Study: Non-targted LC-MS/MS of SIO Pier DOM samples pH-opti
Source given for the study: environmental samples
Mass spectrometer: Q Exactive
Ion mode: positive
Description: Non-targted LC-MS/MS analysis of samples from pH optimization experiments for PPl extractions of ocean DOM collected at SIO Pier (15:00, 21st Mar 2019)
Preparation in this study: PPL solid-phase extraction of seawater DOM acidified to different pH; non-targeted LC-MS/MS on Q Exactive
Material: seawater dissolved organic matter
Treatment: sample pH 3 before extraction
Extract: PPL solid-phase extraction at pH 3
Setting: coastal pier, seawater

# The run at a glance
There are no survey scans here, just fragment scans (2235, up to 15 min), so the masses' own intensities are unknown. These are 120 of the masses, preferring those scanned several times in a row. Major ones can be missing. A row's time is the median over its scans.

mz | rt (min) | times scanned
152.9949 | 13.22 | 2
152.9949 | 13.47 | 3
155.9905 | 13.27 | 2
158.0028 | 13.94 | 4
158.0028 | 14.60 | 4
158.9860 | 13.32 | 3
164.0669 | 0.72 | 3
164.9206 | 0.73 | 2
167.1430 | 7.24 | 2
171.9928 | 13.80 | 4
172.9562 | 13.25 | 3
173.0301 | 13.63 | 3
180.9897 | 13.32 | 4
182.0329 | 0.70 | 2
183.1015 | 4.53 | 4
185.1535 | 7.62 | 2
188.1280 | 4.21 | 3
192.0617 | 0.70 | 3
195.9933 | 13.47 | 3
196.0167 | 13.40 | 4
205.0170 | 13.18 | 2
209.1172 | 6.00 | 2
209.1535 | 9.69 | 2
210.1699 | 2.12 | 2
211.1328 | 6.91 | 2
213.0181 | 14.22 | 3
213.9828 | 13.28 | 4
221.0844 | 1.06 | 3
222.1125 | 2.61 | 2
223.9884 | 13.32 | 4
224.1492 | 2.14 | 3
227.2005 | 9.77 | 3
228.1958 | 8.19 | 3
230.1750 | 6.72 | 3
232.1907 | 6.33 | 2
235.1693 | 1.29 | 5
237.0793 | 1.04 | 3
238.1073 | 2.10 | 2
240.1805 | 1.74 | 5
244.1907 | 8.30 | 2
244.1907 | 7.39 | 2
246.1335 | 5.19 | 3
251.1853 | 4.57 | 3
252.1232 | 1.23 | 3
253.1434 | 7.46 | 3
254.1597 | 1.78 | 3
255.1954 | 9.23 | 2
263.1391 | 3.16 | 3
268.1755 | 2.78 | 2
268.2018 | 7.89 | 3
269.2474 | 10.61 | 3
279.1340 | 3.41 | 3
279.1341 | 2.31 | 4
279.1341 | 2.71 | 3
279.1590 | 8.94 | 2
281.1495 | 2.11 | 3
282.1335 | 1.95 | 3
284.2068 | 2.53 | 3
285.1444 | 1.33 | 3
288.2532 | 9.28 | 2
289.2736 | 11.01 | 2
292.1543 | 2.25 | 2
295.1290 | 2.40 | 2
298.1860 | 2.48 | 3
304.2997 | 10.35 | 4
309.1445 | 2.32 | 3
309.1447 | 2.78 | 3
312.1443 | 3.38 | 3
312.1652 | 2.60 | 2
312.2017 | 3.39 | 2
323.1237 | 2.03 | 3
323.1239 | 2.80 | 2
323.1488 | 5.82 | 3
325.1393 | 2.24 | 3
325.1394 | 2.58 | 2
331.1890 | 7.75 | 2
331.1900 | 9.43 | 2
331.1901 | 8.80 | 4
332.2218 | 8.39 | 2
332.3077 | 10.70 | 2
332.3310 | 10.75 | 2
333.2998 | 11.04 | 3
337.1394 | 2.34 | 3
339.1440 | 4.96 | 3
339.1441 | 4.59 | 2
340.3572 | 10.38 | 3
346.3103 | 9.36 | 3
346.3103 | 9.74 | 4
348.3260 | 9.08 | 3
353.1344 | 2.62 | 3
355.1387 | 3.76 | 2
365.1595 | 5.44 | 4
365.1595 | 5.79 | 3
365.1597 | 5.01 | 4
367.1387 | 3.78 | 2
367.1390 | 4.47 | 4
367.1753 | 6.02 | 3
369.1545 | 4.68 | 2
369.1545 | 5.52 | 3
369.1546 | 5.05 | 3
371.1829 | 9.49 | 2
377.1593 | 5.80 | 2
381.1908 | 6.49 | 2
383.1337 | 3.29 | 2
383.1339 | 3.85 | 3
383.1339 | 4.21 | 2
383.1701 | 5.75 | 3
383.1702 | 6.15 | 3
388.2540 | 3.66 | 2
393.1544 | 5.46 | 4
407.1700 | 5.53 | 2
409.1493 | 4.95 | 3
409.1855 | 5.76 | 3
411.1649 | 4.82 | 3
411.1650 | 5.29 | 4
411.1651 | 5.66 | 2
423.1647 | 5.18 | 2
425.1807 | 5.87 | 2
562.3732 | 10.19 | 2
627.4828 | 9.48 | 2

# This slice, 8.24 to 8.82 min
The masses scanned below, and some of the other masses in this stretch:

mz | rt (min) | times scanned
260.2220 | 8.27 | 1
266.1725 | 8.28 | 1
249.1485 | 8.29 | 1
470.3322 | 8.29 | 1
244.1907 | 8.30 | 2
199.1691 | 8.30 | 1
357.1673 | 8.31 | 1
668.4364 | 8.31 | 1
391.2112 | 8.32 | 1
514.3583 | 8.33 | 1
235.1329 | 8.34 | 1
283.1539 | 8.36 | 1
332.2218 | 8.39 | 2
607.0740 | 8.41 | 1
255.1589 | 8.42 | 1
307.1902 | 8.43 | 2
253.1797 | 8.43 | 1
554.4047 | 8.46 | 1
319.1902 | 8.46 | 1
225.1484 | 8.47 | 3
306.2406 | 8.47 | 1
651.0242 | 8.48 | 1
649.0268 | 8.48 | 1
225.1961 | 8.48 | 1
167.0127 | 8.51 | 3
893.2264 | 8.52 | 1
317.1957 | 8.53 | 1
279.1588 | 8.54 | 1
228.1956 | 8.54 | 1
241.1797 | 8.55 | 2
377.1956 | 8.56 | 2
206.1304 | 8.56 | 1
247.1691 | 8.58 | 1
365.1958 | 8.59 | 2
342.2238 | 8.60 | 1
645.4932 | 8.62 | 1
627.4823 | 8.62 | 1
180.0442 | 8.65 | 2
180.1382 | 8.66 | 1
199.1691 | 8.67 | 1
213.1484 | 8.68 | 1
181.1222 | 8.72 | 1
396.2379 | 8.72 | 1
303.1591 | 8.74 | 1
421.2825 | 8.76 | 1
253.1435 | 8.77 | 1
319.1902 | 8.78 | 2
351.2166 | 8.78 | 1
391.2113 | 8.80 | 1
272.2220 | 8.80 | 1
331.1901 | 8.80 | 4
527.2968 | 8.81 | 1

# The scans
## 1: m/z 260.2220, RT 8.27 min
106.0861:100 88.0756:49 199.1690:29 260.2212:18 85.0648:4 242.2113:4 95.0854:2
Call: [M+H]+ of C14H29NO3, probably N,N-bis(2-hydroxyethyl)decanamide, CCCCCCCCCC(=O)N(CCO)CCO.
Fragment ions: 260.2212 C14H30NO3+ (precursor) | 199.1690 C12H23O2+ loss of C2H7NO | 106.0861 C4H12NO2+ | 88.0756 C4H10NO+ | 85.0648 C5H9O+
Candidates for C14H29NO3 [M+H]+, with the chance of each: N,N-bis(2-hydroxyethyl)decanamide, CCCCCCCCCC(=O)N(CCO)CCO, p=0.77 | something else, p=0.23

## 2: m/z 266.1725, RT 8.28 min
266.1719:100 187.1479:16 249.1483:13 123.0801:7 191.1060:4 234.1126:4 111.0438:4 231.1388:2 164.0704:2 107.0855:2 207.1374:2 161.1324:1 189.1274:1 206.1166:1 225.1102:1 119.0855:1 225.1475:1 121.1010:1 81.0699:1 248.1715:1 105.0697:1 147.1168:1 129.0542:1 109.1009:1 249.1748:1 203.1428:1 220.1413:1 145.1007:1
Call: Composition C13H25NNaO3+; not identified further. Another ion of the same compound would help confirm this.

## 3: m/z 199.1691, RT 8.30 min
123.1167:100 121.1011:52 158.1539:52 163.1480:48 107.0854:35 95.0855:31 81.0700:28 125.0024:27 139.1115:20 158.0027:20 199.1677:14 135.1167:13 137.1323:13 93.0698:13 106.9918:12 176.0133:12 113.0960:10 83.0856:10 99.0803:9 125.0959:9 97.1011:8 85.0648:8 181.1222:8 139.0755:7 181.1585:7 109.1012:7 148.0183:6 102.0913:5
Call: Likely formula C12H22O2 ([M+H]+, ion C12H23O2+).
Fragment ions: 199.1677 C12H23O2+ (precursor) | 181.1585 C12H21O+ loss of H2O | 163.1480 C12H19+ loss of 2 H2O | 139.1115 C9H15O+ loss of C3H8O | 137.1323 C10H17+ loss of C2H6O2 | 135.1167 C10H15+ | 125.0959 C8H13O+ loss of C4H10O | 123.1167 C9H15+ loss of C3H8O2 | 121.1011 C9H13+ | 113.0960 C7H13O+ loss of C5H10O | 109.1012 C8H13+ loss of C4H10O2 | 107.0854 C8H11+ | 99.0803 C6H11O+ | 97.1011 C7H13+ | 95.0855 C7H11+ | 93.0698 C7H9+ | 85.0648 C5H9O+ | 83.0856 C6H11+ | 81.0700 C6H9+

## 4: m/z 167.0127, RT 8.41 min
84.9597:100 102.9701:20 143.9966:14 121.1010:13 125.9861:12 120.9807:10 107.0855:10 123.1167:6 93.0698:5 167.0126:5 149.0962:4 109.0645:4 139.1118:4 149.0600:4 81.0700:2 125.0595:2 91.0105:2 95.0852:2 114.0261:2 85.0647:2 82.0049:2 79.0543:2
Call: Reads as inorganic or metal-containing ion.

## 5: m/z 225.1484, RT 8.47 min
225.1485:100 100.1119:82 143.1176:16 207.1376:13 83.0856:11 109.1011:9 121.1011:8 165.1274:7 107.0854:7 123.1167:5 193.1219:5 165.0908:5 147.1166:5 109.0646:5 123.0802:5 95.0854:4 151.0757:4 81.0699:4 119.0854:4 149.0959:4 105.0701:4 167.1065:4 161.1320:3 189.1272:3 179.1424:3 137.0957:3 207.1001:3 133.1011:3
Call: Likely formula C13H20O3 ([M+H]+, ion C13H21O3+).

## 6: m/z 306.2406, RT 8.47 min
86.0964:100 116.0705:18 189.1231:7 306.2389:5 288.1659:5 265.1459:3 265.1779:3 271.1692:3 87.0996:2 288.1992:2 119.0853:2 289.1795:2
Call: Fragments with one fitting formula: 116.0705 C5H10NO2+, 86.0964 C5H12N+. Commonly read as 86.0964 (leucine or isoleucine immonium), though other structures fit.

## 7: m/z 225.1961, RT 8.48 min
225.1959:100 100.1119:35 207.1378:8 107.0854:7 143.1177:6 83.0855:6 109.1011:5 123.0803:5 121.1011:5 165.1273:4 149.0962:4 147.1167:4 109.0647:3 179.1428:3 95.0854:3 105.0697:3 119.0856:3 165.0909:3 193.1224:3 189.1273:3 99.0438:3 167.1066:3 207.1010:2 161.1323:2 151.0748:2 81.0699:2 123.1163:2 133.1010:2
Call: Tentatively Dicyclohexylurea, O=C(NC1CCCCC1)NC1CCCCC1 (C13H24N2O, [M+H]+).
Fragment ions: 225.1959 C13H25N2O+ (precursor) | 179.1428 C12H19O+ loss of CH6N2 | 165.1273 C11H17O+ loss of C2H8N2 | 161.1323 C12H17+ | 147.1167 C11H15+ | 143.1177 C7H15N2O+ loss of C6H10 | 133.1010 C10H13+ | 123.1163 C9H15+ | 123.0803 C8H11O+ | 121.1011 C9H13+ | 119.0856 C9H11+ | 109.1011 C8H13+ | 109.0647 C7H9O+ | 107.0854 C8H11+ | 105.0697 C8H9+ | 100.1119 C6H14N+ | 95.0854 C7H11+ | 83.0855 C6H11+ | 81.0699 C6H9+
Candidates for C13H24N2O [M+H]+, with the chance of each: Dicyclohexylurea, O=C(NC1CCCCC1)NC1CCCCC1, p=0.70 | something else, p=0.30

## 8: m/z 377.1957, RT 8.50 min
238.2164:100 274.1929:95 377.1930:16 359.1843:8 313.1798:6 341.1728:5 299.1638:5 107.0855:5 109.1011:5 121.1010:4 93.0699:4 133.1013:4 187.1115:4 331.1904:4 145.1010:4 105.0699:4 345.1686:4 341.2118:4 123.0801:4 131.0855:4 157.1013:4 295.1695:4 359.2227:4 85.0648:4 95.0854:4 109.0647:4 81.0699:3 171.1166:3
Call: Tentative composition C21H29O6+.

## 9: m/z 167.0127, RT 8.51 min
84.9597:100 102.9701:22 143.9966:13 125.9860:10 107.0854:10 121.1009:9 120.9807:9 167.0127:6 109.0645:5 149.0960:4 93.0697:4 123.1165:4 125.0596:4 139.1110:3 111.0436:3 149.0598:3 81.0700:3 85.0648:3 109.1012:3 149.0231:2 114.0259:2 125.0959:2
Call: Reads as inorganic or metal-containing ion.

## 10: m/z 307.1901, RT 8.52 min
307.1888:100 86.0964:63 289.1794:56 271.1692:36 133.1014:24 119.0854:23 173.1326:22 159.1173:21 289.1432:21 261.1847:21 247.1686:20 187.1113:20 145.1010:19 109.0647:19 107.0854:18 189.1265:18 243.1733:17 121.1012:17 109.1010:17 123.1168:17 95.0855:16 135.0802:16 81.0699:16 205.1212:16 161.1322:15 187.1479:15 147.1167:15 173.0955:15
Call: Precursor loses H2O to 289.1794, 2 H2O to 271.1692, CH2O2 to 261.1847, C2H4O2 to 247.1686. Fragments with one fitting formula: 173.1326 C13H17+, 173.0955 C12H13O+, 161.1322 C12H17+, 147.1167 C11H15+, 145.1010 C11H13+, 135.0802 C9H11O+, 133.1014 C10H13+, 123.1168 C9H15+, 121.1012 C9H13+, 119.0854 C9H11+, 109.1010 C8H13+, 109.0647 C7H9O+, 107.0854 C8H11+, 95.0855 C7H11+, 86.0964 C5H12N+, 81.0699 C6H9+. Commonly read as 86.0964 (leucine or isoleucine immonium), though other structures fit.

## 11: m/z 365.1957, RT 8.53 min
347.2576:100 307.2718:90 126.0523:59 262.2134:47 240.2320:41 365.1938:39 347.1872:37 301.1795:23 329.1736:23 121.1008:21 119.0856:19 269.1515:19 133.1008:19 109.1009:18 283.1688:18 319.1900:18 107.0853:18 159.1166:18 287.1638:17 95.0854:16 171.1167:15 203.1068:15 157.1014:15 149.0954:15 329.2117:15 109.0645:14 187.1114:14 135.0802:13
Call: Likely formula C20H28O6 ([M+H]+, ion C20H29O6+). This scan alone may not settle the call.
Fragment ions: 365.1938 C20H29O6+ (precursor) | 329.1736 C20H25O4+ loss of 2 H2O | 319.1900 C19H27O4+ loss of CH2O2 | 301.1795 C19H25O3+ loss of CH2O2 + H2O | 287.1638 C18H23O3+ loss of C2H6O3 | 283.1688 C19H23O2+ | 203.1068 C13H15O2+ | 187.1114 C13H15O+ | 171.1167 C13H15+ | 159.1166 C12H15+ | 157.1014 C12H13+ | 149.0954 C10H13O+ | 135.0802 C9H11O+ | 133.1008 C10H13+ | 121.1008 C9H13+ | 119.0856 C9H11+ | 109.1009 C8H13+ | 109.0645 C7H9O+ | 107.0853 C8H11+ | 95.0854 C7H11+
Candidates for C20H28O6 [M+H]+, with the chance of each: CC12CCCC3(C)C1C(CC1(CO1)C31CCC3(COC(O)C3)O1)OC2=O, p=0.04 | CC12CCCC34COC(C)(CC(OC1=O)C23)C41CCC2(COC(O)C2)O1, p=0.04 | CC1CC2OC(=O)C3(C)C(=O)CCC(C)(C23)C12CCC1(COC(O)C1)O2, p=0.03 | something else, p=0.89

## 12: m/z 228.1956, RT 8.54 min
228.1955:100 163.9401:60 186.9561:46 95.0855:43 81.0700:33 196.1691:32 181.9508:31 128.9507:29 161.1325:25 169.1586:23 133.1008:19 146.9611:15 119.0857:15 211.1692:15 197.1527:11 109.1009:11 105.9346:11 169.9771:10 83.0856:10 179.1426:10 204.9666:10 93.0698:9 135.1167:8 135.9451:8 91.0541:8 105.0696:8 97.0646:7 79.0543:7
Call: Likely formula C13H25NO2 ([M+H]+, ion C13H26NO2+).
Fragment ions: 228.1955 C13H26NO2+ (precursor) | 211.1692 C13H23O2+ loss of NH3 | 197.1527 C12H21O2+ loss of CH5N | 196.1691 C12H22NO+ loss of CH4O | 179.1426 C12H19O+ | 169.1586 C11H21O+ loss of C2H5NO | 161.1325 C12H17+ | 135.1167 C10H15+ | 133.1008 C10H13+ | 119.0857 C9H11+ | 109.1009 C8H13+ | 105.0696 C8H9+ | 97.0646 C6H9O+ | 95.0855 C7H11+ | 93.0698 C7H9+ | 91.0541 C7H7+ | 83.0856 C6H11+ | 81.0700 C6H9+ | 79.0543 C6H7+

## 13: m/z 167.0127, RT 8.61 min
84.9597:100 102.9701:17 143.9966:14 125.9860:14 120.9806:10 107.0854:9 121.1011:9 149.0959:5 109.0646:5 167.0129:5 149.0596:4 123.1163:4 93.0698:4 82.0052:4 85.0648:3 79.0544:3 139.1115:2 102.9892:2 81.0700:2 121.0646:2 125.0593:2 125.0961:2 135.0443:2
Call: Reads as inorganic or metal-containing ion.

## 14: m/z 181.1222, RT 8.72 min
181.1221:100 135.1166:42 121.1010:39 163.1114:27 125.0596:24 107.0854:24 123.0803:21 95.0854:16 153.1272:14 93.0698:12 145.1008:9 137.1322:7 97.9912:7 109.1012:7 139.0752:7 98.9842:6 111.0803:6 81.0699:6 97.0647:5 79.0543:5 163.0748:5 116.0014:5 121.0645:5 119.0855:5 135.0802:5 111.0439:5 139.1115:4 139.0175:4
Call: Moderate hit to Dihydroactinidiolide, CC1(C)CCCC2(C)OC(=O)C=C12; C11H16O2 as [M+H]+. The formula is firmer than the structure.
Fragment ions: 181.1221 C11H17O2+ (precursor) | 163.1114 C11H15O+ loss of H2O | 153.1272 C10H17O+ loss of CO | 145.1008 C11H13+ loss of 2 H2O | 139.0752 C8H11O2+ loss of C3H6 | 137.1322 C10H17+ loss of CO2 | 135.1166 C10H15+ loss of CH2O2 | 125.0596 C7H9O2+ loss of C4H8 | 123.0803 C8H11O+ loss of C3H6O | 121.1010 C9H13+ loss of C2H4O2 | 121.0645 C8H9O+ loss of C3H8O | 119.0855 C9H11+ loss of C2H6O2 | 111.0439 C6H7O2+ loss of C5H10 | 109.1012 C8H13+ loss of C3H4O2 | 107.0854 C8H11+ loss of C3H6O2 | 97.0647 C6H9O+ loss of C5H8O | 95.0854 C7H11+ loss of C4H6O2 | 93.0698 C7H9+ loss of C4H8O2 | 81.0699 C6H9+ | 79.0543 C6H7+

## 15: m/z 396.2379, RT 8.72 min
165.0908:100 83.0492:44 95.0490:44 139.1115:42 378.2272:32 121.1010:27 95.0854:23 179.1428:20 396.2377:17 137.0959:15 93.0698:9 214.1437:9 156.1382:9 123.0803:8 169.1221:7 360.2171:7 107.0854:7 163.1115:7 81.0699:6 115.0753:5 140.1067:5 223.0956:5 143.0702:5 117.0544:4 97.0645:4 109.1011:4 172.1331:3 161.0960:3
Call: Composition C21H34NO6+; not identified further.
Fragment ions: 396.2377 C21H34NO6+ (precursor) | 378.2272 C21H32NO5+ loss of H2O | 360.2171 C21H30NO4+ loss of 2 H2O | 223.0956 C12H15O4+ | 214.1437 C11H20NO3+ | 179.1428 C12H19O+ | 169.1221 C10H17O2+ | 165.0908 C10H13O2+ | 163.1115 C11H15O+ | 156.1382 C9H18NO+ | 143.0702 C7H11O3+ | 140.1067 C8H14NO+ | 139.1115 C9H15O+ | 137.0959 C9H13O+ | 123.0803 C8H11O+ | 121.1010 C9H13+ | 117.0544 C5H9O3+ | 115.0753 C6H11O2+ | 109.1011 C8H13+ | 107.0854 C8H11+ | 97.0645 C6H9O+ | 95.0854 C7H11+ | 95.0490 C6H7O+ | 93.0698 C7H9+ | 83.0492 C5H7O+ | 81.0699 C6H9+

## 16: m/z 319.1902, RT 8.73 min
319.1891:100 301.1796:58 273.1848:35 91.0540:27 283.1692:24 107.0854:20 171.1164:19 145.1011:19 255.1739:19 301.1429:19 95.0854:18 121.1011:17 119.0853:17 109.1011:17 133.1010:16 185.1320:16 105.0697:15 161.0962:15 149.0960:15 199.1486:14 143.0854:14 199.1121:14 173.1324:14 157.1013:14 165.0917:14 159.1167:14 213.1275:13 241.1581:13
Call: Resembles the [M+H]+ spectrum of 3,8,12,16-tetramethyl-7,18-dioxatricyclo[13.3.0.06,8]octadeca-2,11,15-trien-17-one (CC1=CCCC2(C)OC2CCC(C)=CC2OC(=O)C(C)=C2CC1, m/z 317.2111); the precursor differs by +O -CH2. Ion C19H27O4+, neutral C19H26O4. Treat the relationship as a lead only.
Fragment ions: 319.1891 C19H27O4+ (precursor) | 301.1796 C19H25O3+ loss of H2O | 283.1692 C19H23O2+ loss of 2 H2O | 273.1848 C18H25O2+ loss of CH2O2 | 255.1739 C18H23O+ loss of CH2O2 + H2O | 241.1581 C17H21O+ loss of C2H6O3 | 213.1275 C15H17O+ | 199.1121 C14H15O+ | 185.1320 C14H17+ | 173.1324 C13H17+ | 171.1164 C13H15+ | 165.0917 C10H13O2+ | 161.0962 C11H13O+ | 159.1167 C12H15+ | 157.1013 C12H13+ | 149.0960 C10H13O+ | 145.1011 C11H13+ | 133.1010 C10H13+ | 121.1011 C9H13+ | 119.0853 C9H11+ | 109.1011 C8H13+ | 107.0854 C8H11+ | 105.0697 C8H9+ | 95.0854 C7H11+

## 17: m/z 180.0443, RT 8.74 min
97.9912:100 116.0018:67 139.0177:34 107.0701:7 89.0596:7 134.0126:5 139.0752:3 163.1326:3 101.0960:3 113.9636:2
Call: Likely calcium adduct ion: CaC6H10N3O+.

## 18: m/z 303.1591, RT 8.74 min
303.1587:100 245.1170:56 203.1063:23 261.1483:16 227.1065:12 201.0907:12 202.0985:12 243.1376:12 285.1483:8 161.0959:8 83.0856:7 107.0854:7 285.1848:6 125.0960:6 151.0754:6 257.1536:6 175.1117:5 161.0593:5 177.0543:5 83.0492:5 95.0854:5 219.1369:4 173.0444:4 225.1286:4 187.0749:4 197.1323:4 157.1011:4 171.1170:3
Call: Composition C18H23O4+; not identified further.
Fragment ions: 303.1587 C18H23O4+ (precursor) | 285.1483 C18H21O3+ loss of H2O | 261.1483 C16H21O3+ loss of C2H2O | 257.1536 C17H21O2+ loss of CH2O2 | 245.1170 C15H17O3+ loss of C3H6O | 243.1376 C16H19O2+ loss of C2H4O2 | 227.1065 C15H15O2+ loss of C3H8O2 | 219.1369 C14H19O2+ loss of C4H4O2 | 203.1063 C13H15O2+ | 202.0985 C13H14O2+• | 201.0907 C13H13O2+ | 197.1323 C15H17+ | 187.0749 C12H11O2+ | 177.0543 C10H9O3+ | 175.1117 C12H15O+ | 171.1170 C13H15+ | 161.0959 C11H13O+ | 161.0593 C10H9O2+ | 157.1011 C12H13+ | 151.0754 C9H11O2+ | 125.0960 C8H13O+ | 107.0854 C8H11+ | 95.0854 C7H11+ | 83.0856 C6H11+ | 83.0492 C5H7O+

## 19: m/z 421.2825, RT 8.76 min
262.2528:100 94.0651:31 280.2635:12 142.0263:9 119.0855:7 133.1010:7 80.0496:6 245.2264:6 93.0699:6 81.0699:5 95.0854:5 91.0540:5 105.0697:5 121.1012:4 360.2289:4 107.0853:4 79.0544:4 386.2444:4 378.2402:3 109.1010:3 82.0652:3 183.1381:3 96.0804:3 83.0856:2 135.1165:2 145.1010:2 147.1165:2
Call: Likely formula C20H41N2O5P ([M+H]+, ion C20H42N2O5P+).
Fragment ions: 360.2289 C18H35NO4P+ loss of C2H7NO | 280.2635 C18H34NO+ | 262.2528 C18H32N+ | 245.2264 C18H29+ | 142.0263 C2H9NO4P+ | 133.1010 C10H13+ | 121.1012 C9H13+ | 119.0855 C9H11+ | 105.0697 C8H9+ | 95.0854 C7H11+ | 94.0651 C6H8N+ | 93.0699 C7H9+ | 91.0540 C7H7+ | 81.0699 C6H9+ | 80.0496 C5H6N+
Candidates for C20H41N2O5P [M+H]+, with the chance of each: CCCCCCCCCC=CCCC=CC(O)C(N)COP(=O)(O)OCCN (in silico), p=0.16 | something else, p=0.84

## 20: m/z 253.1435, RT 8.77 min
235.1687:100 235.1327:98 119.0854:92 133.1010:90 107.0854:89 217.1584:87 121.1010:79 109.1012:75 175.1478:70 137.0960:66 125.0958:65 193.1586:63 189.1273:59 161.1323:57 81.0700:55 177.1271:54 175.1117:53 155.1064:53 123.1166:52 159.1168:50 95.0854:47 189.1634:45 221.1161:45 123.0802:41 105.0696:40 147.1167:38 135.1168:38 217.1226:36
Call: Likely formula C14H20O4 ([M+H]+, ion C14H21O4+).
Fragment ions: 235.1327 C14H19O3+ loss of H2O | 221.1161 C13H17O3+ loss of CH4O | 217.1226 C14H17O2+ loss of 2 H2O | 189.1273 C13H17O+ loss of CH2O2 + H2O | 177.1271 C12H17O+ loss of C2H4O3 | 175.1478 C13H19+ loss of CH2O4 | 175.1117 C12H15O+ loss of C2H6O3 | 161.1323 C12H17+ loss of C2H4O4 | 159.1168 C12H15+ loss of C2H6O4 | 155.1064 C9H15O2+ loss of C5H6O2 | 147.1167 C11H15+ | 137.0960 C9H13O+ | 135.1168 C10H15+ | 133.1010 C10H13+ | 125.0958 C8H13O+ | 123.1166 C9H15+ | 123.0802 C8H11O+ | 121.1010 C9H13+ | 119.0854 C9H11+ | 109.1012 C8H13+ | 107.0854 C8H11+ | 105.0696 C8H9+ | 95.0854 C7H11+ | 81.0700 C6H9+

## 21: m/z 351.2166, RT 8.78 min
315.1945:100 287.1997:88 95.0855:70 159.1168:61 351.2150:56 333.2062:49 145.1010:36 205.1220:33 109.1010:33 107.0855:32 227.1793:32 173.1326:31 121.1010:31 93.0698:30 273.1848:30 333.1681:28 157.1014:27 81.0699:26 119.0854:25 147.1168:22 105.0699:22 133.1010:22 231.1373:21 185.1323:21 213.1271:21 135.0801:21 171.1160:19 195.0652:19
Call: Composition C20H31O5+; not identified further.
Fragment ions: 351.2150 C20H31O5+ (precursor) | 333.2062 C20H29O4+ loss of H2O | 315.1945 C20H27O3+ loss of 2 H2O | 287.1997 C19H27O2+ loss of CH2O2 + H2O | 273.1848 C18H25O2+ loss of C2H6O3 | 231.1373 C15H19O2+ | 227.1793 C17H23+ | 205.1220 C13H17O2+ | 195.0652 C10H11O4+ | 185.1323 C14H17+ | 173.1326 C13H17+ | 171.1160 C13H15+ | 159.1168 C12H15+ | 157.1014 C12H13+ | 147.1168 C11H15+ | 145.1010 C11H13+ | 135.0801 C9H11O+ | 133.1010 C10H13+ | 121.1010 C9H13+ | 119.0854 C9H11+ | 109.1010 C8H13+ | 107.0855 C8H11+ | 105.0699 C8H9+ | 95.0855 C7H11+ | 93.0698 C7H9+ | 81.0699 C6H9+

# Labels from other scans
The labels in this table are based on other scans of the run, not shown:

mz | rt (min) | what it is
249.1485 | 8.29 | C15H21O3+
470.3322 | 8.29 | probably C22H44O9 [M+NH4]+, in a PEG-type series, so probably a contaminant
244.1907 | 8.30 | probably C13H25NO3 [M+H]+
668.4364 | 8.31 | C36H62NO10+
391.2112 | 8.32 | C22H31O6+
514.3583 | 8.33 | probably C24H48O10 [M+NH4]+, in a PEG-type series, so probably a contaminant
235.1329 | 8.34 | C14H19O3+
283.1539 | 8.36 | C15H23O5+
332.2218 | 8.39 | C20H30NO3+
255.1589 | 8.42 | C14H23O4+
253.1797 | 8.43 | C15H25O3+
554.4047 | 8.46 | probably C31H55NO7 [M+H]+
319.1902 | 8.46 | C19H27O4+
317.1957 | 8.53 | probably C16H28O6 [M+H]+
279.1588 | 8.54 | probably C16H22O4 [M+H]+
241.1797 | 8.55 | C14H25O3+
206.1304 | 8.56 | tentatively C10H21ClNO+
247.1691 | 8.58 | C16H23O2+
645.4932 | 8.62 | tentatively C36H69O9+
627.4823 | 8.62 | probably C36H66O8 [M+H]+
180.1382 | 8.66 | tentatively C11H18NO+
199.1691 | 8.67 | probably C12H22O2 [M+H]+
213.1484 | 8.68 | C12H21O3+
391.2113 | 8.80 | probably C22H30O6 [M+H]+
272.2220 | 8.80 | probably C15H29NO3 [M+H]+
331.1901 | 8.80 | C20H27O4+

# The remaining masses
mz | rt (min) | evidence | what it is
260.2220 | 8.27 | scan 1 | likely N,N-bis(2-hydroxyethyl)decanamide, C14H29NO3 [M+H]+, usually a lab contaminant
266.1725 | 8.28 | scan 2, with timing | probably [M+Na]+ of the molecule that gives 244.1907 (C13H25NO3)
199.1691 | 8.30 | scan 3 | probably C12H22O2 [M+H]+
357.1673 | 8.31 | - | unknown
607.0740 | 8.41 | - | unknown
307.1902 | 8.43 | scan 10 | unknown
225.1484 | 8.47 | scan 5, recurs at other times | probably C13H20O3 [M+H]+ (perhaps background, or a peak's tail)
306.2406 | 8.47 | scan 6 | unknown
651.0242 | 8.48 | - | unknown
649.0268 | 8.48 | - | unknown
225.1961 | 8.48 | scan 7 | tentatively Dicyclohexylurea, C13H24N2O [M+H]+, usually a lab contaminant
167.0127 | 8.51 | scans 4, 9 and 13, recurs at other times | probably an inorganic or metal-containing ion (perhaps background, or a peak's tail)
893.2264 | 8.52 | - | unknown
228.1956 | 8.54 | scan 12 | probably C13H25NO2 [M+H]+
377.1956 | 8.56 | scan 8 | tentatively C21H29O6+
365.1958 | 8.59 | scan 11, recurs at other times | probably C20H28O6 [M+H]+ (perhaps background, or a peak's tail)
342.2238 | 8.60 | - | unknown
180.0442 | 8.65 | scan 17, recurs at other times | probably a calcium adduct ion (perhaps background, or a peak's tail)
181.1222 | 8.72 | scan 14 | tentatively Dihydroactinidiolide or an isomer, C11H16O2 [M+H]+
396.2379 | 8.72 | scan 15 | C21H34NO6+
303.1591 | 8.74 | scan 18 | C18H23O4+
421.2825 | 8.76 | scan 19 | probably C20H41N2O5P [M+H]+
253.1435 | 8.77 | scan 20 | probably C14H20O4 [M+H]+
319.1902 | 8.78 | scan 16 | probably C19H26O4 [M+H]+
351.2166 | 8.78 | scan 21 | C20H31O5+
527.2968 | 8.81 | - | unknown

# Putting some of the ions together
- At 8.30 min, 2 masses probably come from one molecule, C13H25NO3: 244.1907 [M+H]+ and 266.1725 [M+Na]+.